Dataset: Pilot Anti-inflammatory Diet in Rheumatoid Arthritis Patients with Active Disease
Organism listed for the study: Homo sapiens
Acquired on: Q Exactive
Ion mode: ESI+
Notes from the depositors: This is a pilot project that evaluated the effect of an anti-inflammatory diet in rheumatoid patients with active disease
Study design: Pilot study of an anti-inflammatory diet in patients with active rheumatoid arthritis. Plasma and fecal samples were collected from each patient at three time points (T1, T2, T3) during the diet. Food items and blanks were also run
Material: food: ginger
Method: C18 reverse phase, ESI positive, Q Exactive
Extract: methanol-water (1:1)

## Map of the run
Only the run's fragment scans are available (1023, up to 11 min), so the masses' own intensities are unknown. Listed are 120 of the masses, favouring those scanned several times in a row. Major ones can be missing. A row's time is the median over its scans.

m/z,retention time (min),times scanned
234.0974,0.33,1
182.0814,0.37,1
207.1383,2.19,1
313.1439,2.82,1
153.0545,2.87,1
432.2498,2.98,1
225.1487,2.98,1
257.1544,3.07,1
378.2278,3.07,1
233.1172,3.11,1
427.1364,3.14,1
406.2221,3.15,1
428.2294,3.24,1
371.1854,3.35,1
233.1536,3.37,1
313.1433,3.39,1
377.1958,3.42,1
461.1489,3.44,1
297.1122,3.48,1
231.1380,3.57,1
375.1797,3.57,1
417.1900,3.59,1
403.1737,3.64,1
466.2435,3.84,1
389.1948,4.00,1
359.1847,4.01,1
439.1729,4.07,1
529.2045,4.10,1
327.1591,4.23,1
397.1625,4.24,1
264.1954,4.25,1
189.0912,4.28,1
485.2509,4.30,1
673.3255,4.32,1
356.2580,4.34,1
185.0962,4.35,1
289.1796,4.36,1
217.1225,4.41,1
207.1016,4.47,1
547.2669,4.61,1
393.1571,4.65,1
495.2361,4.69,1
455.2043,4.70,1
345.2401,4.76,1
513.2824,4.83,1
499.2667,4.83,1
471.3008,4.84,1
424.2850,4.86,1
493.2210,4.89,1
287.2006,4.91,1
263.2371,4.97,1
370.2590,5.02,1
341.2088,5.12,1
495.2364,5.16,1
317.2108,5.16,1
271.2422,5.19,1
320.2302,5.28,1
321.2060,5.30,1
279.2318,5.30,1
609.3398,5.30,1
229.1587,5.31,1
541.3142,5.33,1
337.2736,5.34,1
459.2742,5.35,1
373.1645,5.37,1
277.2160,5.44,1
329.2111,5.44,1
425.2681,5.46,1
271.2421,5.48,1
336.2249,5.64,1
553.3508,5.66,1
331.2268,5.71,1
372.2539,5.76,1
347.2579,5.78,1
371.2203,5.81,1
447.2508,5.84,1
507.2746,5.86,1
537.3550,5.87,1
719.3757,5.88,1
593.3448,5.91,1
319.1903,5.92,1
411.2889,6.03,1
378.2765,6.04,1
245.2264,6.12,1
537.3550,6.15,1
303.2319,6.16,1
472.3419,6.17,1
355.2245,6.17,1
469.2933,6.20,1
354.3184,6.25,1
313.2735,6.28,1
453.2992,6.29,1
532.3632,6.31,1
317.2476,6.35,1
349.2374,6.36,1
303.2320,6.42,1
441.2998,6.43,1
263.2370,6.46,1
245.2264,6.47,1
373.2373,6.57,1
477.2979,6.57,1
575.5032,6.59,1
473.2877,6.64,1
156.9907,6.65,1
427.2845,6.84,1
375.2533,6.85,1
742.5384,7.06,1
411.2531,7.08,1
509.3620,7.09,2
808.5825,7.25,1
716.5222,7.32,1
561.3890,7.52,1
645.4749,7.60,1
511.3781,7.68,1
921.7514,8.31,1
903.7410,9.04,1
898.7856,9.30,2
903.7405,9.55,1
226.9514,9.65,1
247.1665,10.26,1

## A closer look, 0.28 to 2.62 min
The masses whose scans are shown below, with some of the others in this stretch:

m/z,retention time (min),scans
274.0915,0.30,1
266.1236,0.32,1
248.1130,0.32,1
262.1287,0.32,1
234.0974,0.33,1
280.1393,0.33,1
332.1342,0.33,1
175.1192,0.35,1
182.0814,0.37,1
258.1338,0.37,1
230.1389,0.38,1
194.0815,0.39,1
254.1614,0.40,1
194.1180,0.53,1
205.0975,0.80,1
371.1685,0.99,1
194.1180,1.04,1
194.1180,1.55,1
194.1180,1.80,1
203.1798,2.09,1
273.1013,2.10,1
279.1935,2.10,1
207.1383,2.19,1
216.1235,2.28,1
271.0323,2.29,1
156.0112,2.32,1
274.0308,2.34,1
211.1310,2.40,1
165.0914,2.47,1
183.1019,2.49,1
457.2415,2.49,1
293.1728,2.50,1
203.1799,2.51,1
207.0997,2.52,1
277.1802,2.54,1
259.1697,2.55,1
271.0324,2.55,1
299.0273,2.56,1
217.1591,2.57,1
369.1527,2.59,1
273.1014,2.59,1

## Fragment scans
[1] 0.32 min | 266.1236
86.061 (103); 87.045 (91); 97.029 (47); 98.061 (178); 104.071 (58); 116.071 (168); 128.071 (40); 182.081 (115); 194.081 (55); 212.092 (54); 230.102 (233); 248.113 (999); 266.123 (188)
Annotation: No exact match. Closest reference: a known compound, O=CC(NCC(O)CO)C(O)C(O)C(O)CO ([M+H]+ 254.1234), shifted by +12.0000 (+C). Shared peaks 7, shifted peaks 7. That gives C10H19NO7 ([M+H]+). Treat the relationship as a lead only.
Peaks:
  86.061 C4H8NO+
  97.029 C5H5O2+
  98.061 C5H8NO+
  104.071 C4H10NO2+
  116.071 C5H10NO2+
  128.071 C6H10NO2+
  182.081 C9H12NO3+
  194.081 C10H12NO3+
  212.092 C10H14NO4+
  230.102 C10H16NO5+
  248.113 C10H18NO6+
  266.123 precursor

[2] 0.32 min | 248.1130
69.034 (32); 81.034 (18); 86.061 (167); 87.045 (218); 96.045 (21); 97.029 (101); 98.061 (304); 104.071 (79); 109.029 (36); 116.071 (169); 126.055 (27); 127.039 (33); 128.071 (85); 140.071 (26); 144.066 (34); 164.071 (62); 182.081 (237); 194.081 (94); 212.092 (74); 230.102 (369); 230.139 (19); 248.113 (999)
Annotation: Elutes with scan 1, and together they fit one molecule, C10H19NO7, as [M+H]+ there and [M+H-H2O]+ here. The ion is then C10H18NO6+.
Peaks:
  69.034 C4H5O+
  81.034 C5H5O+
  86.061 C4H8NO+
  87.045 C4H7O2+
  96.045 C5H6NO+
  97.029 C5H5O2+
  98.061 C5H8NO+
  104.071 C4H10NO2+
  109.029 C6H5O2+
  116.071 C5H10NO2+
  126.055 C6H8NO2+
  127.039 C6H7O3+
  128.071 C6H10NO2+
  140.071 C7H10NO2+
  144.066 C6H10NO3+
  164.071 C9H10NO2+
  182.081 C9H12NO3+
  194.081 C10H12NO3+
  212.092 C10H14NO4+
  230.102 C10H16NO5+
  248.113 precursor

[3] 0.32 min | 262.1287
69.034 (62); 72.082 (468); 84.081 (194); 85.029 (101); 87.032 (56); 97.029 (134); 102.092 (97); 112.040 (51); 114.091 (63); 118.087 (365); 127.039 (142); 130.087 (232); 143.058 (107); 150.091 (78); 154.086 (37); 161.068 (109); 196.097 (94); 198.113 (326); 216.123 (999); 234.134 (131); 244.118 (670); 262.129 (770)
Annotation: Ion formula C11H20NO6+; adduct and structure open. (p = 1.00). Likely class: Carboxylic acids and derivatives.
Peaks:
  69.034 C4H5O+
  72.082 C4H10N+
  84.081 C5H10N+
  85.029 C4H5O2+
  97.029 C5H5O2+
  102.092 C5H12NO+
  112.040 C5H6NO2+
  114.091 C6H12NO+
  118.087 C5H12NO2+
  127.039 C6H7O3+
  130.087 C6H12NO2+
  150.091 C9H12NO+
  196.097 C10H14NO3+
  198.113 C10H16NO3+
  216.123 C10H18NO4+
  234.134 C10H20NO5+
  244.118 C11H18NO5+
  262.129 precursor

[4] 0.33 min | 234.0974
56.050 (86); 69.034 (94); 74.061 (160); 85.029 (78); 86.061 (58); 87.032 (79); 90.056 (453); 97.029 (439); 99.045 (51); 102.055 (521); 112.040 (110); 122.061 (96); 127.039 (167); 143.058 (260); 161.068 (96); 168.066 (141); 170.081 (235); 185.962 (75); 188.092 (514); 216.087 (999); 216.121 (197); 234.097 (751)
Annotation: Ion formula C9H16NO6+; adduct and structure open. (p = 1.00). Likely class: Carboxylic acids and derivatives.
Peaks:
  56.050 C3H6N+
  69.034 C4H5O+
  74.061 C3H8NO+
  85.029 C4H5O2+
  86.061 C4H8NO+
  90.056 C3H8NO2+
  97.029 C5H5O2+
  99.045 C5H7O2+
  102.055 C4H8NO2+
  112.040 C5H6NO2+
  122.061 C7H8NO+
  127.039 C6H7O3+
  168.066 C8H10NO3+
  170.081 C8H12NO3+
  188.092 C8H14NO4+
  216.087 C9H14NO5+
  234.097 precursor

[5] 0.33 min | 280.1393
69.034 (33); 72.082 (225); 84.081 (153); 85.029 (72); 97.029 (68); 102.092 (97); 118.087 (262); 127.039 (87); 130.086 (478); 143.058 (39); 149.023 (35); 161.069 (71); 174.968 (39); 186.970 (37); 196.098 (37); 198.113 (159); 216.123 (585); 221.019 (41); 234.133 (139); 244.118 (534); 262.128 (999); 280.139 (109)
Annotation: Level 3: related to the [M+H]+ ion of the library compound, CC(C)(C)C(N)C(=O)OCC(=O)C(O)C(O)C(O)CO, with -CH2 (-14.0157 Da). (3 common, 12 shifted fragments) Likely C11H21NO7, observed as [M+H]+. The formula is firmer than the structure.
Peaks:
  72.082 C4H10N+
  84.081 C5H10N+
  85.029 C4H5O2+
  97.029 C5H5O2+
  102.092 C5H12NO+
  118.087 C5H12NO2+
  130.086 C6H12NO2+
  196.098 C10H14NO3+
  198.113 C10H16NO3+
  216.123 C10H18NO4+
  234.133 C10H20NO5+
  244.118 C11H18NO5+
  262.128 C11H20NO6+
  280.139 precursor

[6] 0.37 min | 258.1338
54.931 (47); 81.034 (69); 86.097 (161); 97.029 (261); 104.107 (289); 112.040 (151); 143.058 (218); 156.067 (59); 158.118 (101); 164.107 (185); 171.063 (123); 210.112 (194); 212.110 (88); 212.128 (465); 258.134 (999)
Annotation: Ion formula C12H20NO5+; adduct and structure open. (p = 0.99). Likely class: Carboxylic acids and derivatives.
Peaks:
  81.034 C5H5O+
  86.097 C5H12N+
  97.029 C5H5O2+
  104.107 C5H14NO+
  112.040 C5H6NO2+
  156.067 C7H10NO3+
  158.118 C8H16NO2+
  164.107 C10H14NO+
  210.112 C11H16NO3+
  212.128 C11H18NO3+
  258.134 precursor

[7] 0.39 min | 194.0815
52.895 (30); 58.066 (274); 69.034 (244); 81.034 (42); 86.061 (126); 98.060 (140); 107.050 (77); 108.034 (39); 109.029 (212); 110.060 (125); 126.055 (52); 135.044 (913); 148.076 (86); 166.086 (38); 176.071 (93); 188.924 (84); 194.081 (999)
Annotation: Ion formula C10H12NO3+; adduct and structure open. (p = 0.94).
Peaks:
  58.066 C3H8N+
  69.034 C4H5O+
  81.034 C5H5O+
  86.061 C4H8NO+
  98.060 C5H8NO+
  107.050 C7H7O+
  109.029 C6H5O2+
  110.060 C6H8NO+
  126.055 C6H8NO2+
  135.044 C8H7O2+
  148.076 C9H10NO+
  166.086 C9H12NO2+
  176.071 C10H10NO2+
  194.081 precursor

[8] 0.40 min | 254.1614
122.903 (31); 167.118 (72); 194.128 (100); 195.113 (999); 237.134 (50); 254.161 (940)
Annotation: [M+H]+ of C11H19N5O2; a weak lead is Verpacamide A, NC(N)=NCCCC1NC(=O)C2CCCN2C1=O or something close to it. (p = 0.60).
Peaks:
  167.118 C9H15N2O+
  194.128 C10H16N3O+
  195.113 C10H15N2O2+
  237.134 C11H17N4O2+
  254.161 precursor

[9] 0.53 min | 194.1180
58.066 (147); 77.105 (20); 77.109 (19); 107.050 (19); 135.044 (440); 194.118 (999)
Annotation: Tentatively (4-carboxyphenyl)methyl-trimethylazanium, C[N+](C)(C)Cc1ccc(C(=O)O)cc1 (C11H16NO2, [M]+). (p = 0.58).
Candidates for C11H16NO2 [M]+, with the chance of each:
  (4-carboxyphenyl)methyl-trimethylazanium, C[N+](C)(C)Cc1ccc(C(=O)O)cc1: 58%
  (3-carboxyphenyl)methyl-trimethylazanium, C[N+](C)(C)Cc1cccc(C(=O)O)c1: 6%
  other: 36%
Peaks:
  58.066 C3H8N+
  107.050 C7H7O+
  135.044 C8H7O2+
  194.118 precursor

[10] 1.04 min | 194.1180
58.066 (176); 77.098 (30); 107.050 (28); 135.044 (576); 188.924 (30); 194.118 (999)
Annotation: Tentatively (4-carboxyphenyl)methyl-trimethylazanium, C[N+](C)(C)Cc1ccc(C(=O)O)cc1 (C11H16NO2, [M]+). (p = 0.57).
Candidates for C11H16NO2 [M]+, with the chance of each:
  (4-carboxyphenyl)methyl-trimethylazanium, C[N+](C)(C)Cc1ccc(C(=O)O)cc1: 57%
  (3-carboxyphenyl)methyl-trimethylazanium, C[N+](C)(C)Cc1cccc(C(=O)O)c1: 6%
  other: 37%
Peaks:
  58.066 C3H8N+
  107.050 C7H7O+
  135.044 C8H7O2+
  194.118 precursor

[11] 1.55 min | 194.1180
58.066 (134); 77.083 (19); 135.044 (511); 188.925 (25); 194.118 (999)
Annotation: Likely formula C11H15NO2 ([M+H]+, ion C11H16NO2+). (p = 0.83).
Candidates for C11H15NO2 [M+H]+, with the chance of each:
  1,3-Benzodioxolylbutanamine, CCC(N)Cc1ccc2c(c1)OCO2: 12%
  3-[[ethyl(methyl)amino]methyl]benzoic acid, CCN(C)Cc1cccc(C(=O)O)c1: 4%
  other: 84%
Peaks:
  58.066 C3H8N+
  135.044 C8H7O2+
  194.118 precursor

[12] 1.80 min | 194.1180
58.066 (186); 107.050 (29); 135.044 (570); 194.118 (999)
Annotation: Tentatively (4-carboxyphenyl)methyl-trimethylazanium, C[N+](C)(C)Cc1ccc(C(=O)O)cc1 (C11H16NO2, [M]+). (p = 0.58).
Candidates for C11H16NO2 [M]+, with the chance of each:
  (4-carboxyphenyl)methyl-trimethylazanium, C[N+](C)(C)Cc1ccc(C(=O)O)cc1: 58%
  (3-carboxyphenyl)methyl-trimethylazanium, C[N+](C)(C)Cc1cccc(C(=O)O)c1: 6%
  other: 36%
Peaks:
  58.066 C3H8N+
  107.050 C7H7O+
  135.044 C8H7O2+
  194.118 precursor

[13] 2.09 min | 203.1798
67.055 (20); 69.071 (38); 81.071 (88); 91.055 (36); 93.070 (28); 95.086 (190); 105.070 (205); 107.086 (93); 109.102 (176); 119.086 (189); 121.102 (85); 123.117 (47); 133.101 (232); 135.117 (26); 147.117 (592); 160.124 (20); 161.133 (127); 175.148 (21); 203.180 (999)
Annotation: Ion formula C15H23+; adduct and structure open. (p = 1.00).
Peaks:
  69.071 C5H9+
  81.071 C6H9+
  91.055 C7H7+
  93.070 C7H9+
  95.086 C7H11+
  105.070 C8H9+
  107.086 C8H11+
  109.102 C8H13+
  119.086 C9H11+
  121.102 C9H13+
  123.117 C9H15+
  133.101 C10H13+
  135.117 C10H15+
  147.117 C11H15+
  161.133 C12H17+
  203.180 precursor

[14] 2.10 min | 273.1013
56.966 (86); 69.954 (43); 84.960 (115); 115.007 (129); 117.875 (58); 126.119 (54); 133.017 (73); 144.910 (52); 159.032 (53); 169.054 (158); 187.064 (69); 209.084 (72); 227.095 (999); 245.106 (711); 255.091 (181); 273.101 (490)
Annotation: Probably not a sample metabolite as such: calcium adduct ion, CaC11H21O5+. (p = 0.84)

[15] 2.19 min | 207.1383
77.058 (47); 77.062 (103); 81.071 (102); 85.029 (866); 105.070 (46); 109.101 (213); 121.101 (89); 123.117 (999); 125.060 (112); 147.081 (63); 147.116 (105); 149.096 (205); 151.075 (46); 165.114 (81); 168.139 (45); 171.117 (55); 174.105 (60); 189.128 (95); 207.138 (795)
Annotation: Ion formula C13H19O2+; adduct and structure open. (p = 1.00).
Peaks:
  81.071 C6H9+
  85.029 C4H5O2+
  105.070 C8H9+
  109.101 C8H13+
  121.101 C9H13+
  123.117 C9H15+
  125.060 C7H9O2+
  147.081 C10H11O+
  147.116 C11H15+
  149.096 C10H13O+
  151.075 C9H11O2+
  171.117 C13H15+
  189.128 C13H17O+
  207.138 precursor

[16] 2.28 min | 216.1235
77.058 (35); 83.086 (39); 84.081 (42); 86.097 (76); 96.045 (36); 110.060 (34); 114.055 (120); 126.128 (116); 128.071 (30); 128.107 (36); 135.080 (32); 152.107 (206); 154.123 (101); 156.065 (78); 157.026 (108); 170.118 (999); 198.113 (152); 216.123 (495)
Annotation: Likely formula C10H17NO4 ([M+H]+, ion C10H18NO4+). (p = 0.95).
Peaks:
  84.081 C5H10N+
  86.097 C5H12N+
  114.055 C5H8NO2+
  126.128 C8H16N+
  152.107 C9H14NO+
  154.123 C9H16NO+
  156.065 C7H10NO3+
  170.118 C9H16NO2+
  198.113 C10H16NO3+
  216.123 precursor

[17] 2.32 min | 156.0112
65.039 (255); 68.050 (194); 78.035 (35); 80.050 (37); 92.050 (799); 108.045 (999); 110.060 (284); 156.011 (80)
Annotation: Ion formula C6H6NO2S+; adduct and structure open. (p = 1.00).
Peaks:
  65.039 C5H5+
  68.050 C4H6N+
  92.050 C6H6N+
  108.045 C6H6NO+
  156.011 precursor

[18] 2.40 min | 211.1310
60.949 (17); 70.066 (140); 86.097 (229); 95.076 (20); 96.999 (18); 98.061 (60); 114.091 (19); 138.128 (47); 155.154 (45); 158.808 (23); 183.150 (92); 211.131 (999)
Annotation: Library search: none. No confident formula. Low-mass fragments fit 138.128 C9H16N+, 86.097 C5H12N+. Commonly read as 86.097 (leucine or isoleucine immonium), though other structures fit.

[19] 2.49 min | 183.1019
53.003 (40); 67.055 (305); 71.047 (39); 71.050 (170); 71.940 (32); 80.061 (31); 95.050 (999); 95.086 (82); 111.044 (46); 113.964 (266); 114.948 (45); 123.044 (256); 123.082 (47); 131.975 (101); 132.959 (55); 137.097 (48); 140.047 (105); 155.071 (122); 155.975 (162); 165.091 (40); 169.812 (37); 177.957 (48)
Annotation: Likely formula C10H14O3 ([M+H]+, ion C10H15O3+). (p = 0.75).
Peaks:
  53.003 C3HO+
  67.055 C5H7+
  71.050 C4H7O+
  95.050 C6H7O+
  95.086 C7H11+
  111.044 C6H7O2+
  123.044 C7H7O2+
  123.082 C8H11O+
  137.097 C9H13O+
  140.047 C7H8O3+•
  155.071 C8H11O3+

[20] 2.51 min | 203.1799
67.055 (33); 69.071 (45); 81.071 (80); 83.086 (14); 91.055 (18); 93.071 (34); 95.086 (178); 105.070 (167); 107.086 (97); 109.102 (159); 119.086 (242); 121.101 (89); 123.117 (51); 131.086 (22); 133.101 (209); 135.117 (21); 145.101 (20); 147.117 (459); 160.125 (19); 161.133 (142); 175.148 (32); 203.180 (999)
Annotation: Ion formula C15H23+; adduct and structure open. (p = 1.00).
Peaks:
  67.055 C5H7+
  69.071 C5H9+
  81.071 C6H9+
  93.071 C7H9+
  95.086 C7H11+
  105.070 C8H9+
  107.086 C8H11+
  109.102 C8H13+
  119.086 C9H11+
  121.101 C9H13+
  123.117 C9H15+
  131.086 C10H11+
  133.101 C10H13+
  135.117 C10H15+
  145.101 C11H13+
  147.117 C11H15+
  161.133 C12H17+
  175.148 C13H19+
  203.180 precursor

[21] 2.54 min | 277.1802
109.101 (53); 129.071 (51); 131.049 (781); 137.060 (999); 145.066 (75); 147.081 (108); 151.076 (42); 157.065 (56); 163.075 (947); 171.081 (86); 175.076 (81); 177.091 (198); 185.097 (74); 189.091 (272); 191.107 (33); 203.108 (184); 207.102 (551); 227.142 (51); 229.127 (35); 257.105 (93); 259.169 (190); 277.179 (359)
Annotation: Ion formula C17H25O3+; adduct and structure open. (p = 1.00).
Peaks:
  109.101 C8H13+
  129.071 C10H9+
  131.049 C9H7O+
  145.066 C10H9O+
  147.081 C10H11O+
  151.076 C9H11O2+
  163.075 C10H11O2+
  175.076 C11H11O2+
  177.091 C11H13O2+
  189.091 C12H13O2+
  203.108 C13H15O2+
  207.102 C12H15O3+
  259.169 C17H23O2+
  277.179 precursor

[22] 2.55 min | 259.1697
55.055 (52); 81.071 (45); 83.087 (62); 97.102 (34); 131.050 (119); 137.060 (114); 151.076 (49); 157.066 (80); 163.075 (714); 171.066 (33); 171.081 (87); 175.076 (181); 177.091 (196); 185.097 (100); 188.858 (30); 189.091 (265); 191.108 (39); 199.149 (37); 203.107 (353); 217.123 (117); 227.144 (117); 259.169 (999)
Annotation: Ion formula C17H23O2+; adduct and structure open. (p = 1.00).
Peaks:
  55.055 C4H7+
  81.071 C6H9+
  83.087 C6H11+
  97.102 C7H13+
  131.050 C9H7O+
  151.076 C9H11O2+
  157.066 C11H9O+
  163.075 C10H11O2+
  171.081 C12H11O+
  175.076 C11H11O2+
  177.091 C11H13O2+
  185.097 C13H13O+
  189.091 C12H13O2+
  191.108 C12H15O2+
  199.149 C15H19+
  203.107 C13H15O2+
  217.123 C14H17O2+
  227.144 C16H19O+
  259.169 precursor

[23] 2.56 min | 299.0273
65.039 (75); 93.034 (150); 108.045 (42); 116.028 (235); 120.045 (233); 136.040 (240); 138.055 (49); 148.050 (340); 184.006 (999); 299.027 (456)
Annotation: Likely formula C10H10N4O3S2 ([M+H]+, ion C10H11N4O3S2+). (p = 1.00). Likely class: Benzene and substituted derivatives.
Candidates for C10H10N4O3S2 [M+H]+, with the chance of each:
  Cc1nnc(NS(=O)(=O)c2ccc(NC=O)cc2)s1 (in silico): 22%
  other: 78%
Peaks:
  65.039 C5H5+
  93.034 C6H5O+
  108.045 C6H6NO+
  116.028 C3H6N3S+
  120.045 C7H6NO+
  136.040 C7H6NO2+
  138.055 C7H8NO2+
  148.050 C7H6N3O+
  184.006 C7H6NO3S+
  299.027 precursor

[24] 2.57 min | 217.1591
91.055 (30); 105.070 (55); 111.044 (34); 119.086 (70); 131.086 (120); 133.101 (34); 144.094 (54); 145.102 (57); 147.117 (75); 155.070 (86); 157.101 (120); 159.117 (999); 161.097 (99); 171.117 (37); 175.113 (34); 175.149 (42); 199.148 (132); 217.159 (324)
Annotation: Ion formula C15H21O+; adduct and structure open. (p = 1.00).
Peaks:
  105.070 C8H9+
  119.086 C9H11+
  131.086 C10H11+
  145.102 C11H13+
  147.117 C11H15+
  157.101 C12H13+
  159.117 C12H15+
  161.097 C11H13O+
  175.149 C13H19+
  199.148 C15H19+
  217.159 precursor

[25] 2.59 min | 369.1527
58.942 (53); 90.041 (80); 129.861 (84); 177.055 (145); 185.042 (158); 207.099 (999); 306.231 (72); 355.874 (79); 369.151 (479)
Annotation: [M+Na]+ of C16H26O8; a weak lead is CC(=CCO)CCC=C(C)C(=O)OC1OC(CO)C(O)C(O)C1O or something close to it. (p = 0.51).
Peaks:
  177.055 C10H9O3+
  185.042 C6H10NaO5+
  207.099 C10H16NaO3+
  369.151 precursor

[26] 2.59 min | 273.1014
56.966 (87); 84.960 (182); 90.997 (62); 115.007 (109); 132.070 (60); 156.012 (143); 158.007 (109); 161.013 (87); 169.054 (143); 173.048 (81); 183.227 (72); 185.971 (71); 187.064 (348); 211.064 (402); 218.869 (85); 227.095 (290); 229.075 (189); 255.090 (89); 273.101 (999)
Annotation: Probably not a sample metabolite as such: calcium adduct ion, CaC11H21O5+. (p = 0.88)

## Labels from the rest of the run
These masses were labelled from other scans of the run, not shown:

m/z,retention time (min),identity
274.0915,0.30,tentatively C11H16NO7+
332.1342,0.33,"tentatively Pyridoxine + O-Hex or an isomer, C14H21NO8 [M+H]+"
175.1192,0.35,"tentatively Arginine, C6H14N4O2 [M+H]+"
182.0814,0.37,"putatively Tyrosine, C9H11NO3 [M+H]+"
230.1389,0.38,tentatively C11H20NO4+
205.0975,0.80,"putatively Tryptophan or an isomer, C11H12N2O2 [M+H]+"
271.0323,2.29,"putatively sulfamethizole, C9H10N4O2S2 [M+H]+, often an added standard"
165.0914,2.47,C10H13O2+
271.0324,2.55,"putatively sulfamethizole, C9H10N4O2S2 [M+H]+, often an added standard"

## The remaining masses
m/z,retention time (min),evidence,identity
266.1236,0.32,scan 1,probably C10H19NO7 [M+H]+
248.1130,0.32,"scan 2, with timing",probably [M+H-H2O]+ of the molecule that gives 266.1236 (C10H19NO7)
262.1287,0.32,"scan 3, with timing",probably [M+H-H2O]+ of the molecule that gives 280.1393 (C11H21NO7)
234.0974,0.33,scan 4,C9H16NO6+
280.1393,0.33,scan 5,probably C11H21NO7 [M+H]+
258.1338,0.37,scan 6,C12H20NO5+
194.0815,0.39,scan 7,C10H12NO3+
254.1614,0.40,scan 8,"tentatively Verpacamide A or an isomer, C11H19N5O2 [M+H]+"
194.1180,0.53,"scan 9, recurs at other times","tentatively (4-carboxyphenyl)methyl-trimethylazanium, C11H16NO2 [M]+, usually a lab contaminant (perhaps background, or a peak's tail)"
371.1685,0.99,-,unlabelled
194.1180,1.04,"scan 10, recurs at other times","tentatively (4-carboxyphenyl)methyl-trimethylazanium, C11H16NO2 [M]+, usually a lab contaminant (perhaps background, or a peak's tail)"
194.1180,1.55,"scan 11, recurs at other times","probably C11H15NO2 [M+H]+ (perhaps background, or a peak's tail)"
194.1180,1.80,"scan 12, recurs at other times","tentatively (4-carboxyphenyl)methyl-trimethylazanium, C11H16NO2 [M]+, usually a lab contaminant (perhaps background, or a peak's tail)"
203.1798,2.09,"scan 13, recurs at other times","C15H23+ (perhaps background, or a peak's tail)"
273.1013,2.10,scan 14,probably a calcium adduct ion
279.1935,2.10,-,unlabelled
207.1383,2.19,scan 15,C13H19O2+
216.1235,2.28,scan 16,probably C10H17NO4 [M+H]+
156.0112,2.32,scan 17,C6H6NO2S+
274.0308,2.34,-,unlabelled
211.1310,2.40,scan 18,unlabelled
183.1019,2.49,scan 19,probably C10H14O3 [M+H]+
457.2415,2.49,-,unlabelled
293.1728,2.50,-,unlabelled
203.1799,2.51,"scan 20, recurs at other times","C15H23+ (perhaps background, or a peak's tail)"
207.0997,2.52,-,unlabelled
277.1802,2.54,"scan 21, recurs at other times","C17H25O3+ (perhaps background, or a peak's tail)"
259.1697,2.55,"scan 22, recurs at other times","C17H23O2+ (perhaps background, or a peak's tail)"
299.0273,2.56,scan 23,probably C10H10N4O3S2 [M+H]+
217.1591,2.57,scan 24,C15H21O+
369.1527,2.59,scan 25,"tentatively CC(=CCO)CCC=C(C)C(=O)OC1OC(CO)C(O)C(O)C1O or an isomer, C16H26O8 [M+Na]+"
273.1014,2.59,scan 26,probably a calcium adduct ion

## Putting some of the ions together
- At 0.32 min, 2 masses probably come from one molecule, C10H19NO7: 266.1236 [M+H]+ and 248.1130 [M+H-H2O]+.
- At 0.33 min, 2 masses probably come from one molecule, C11H21NO7: 280.1393 [M+H]+ and 262.1287 [M+H-H2O]+.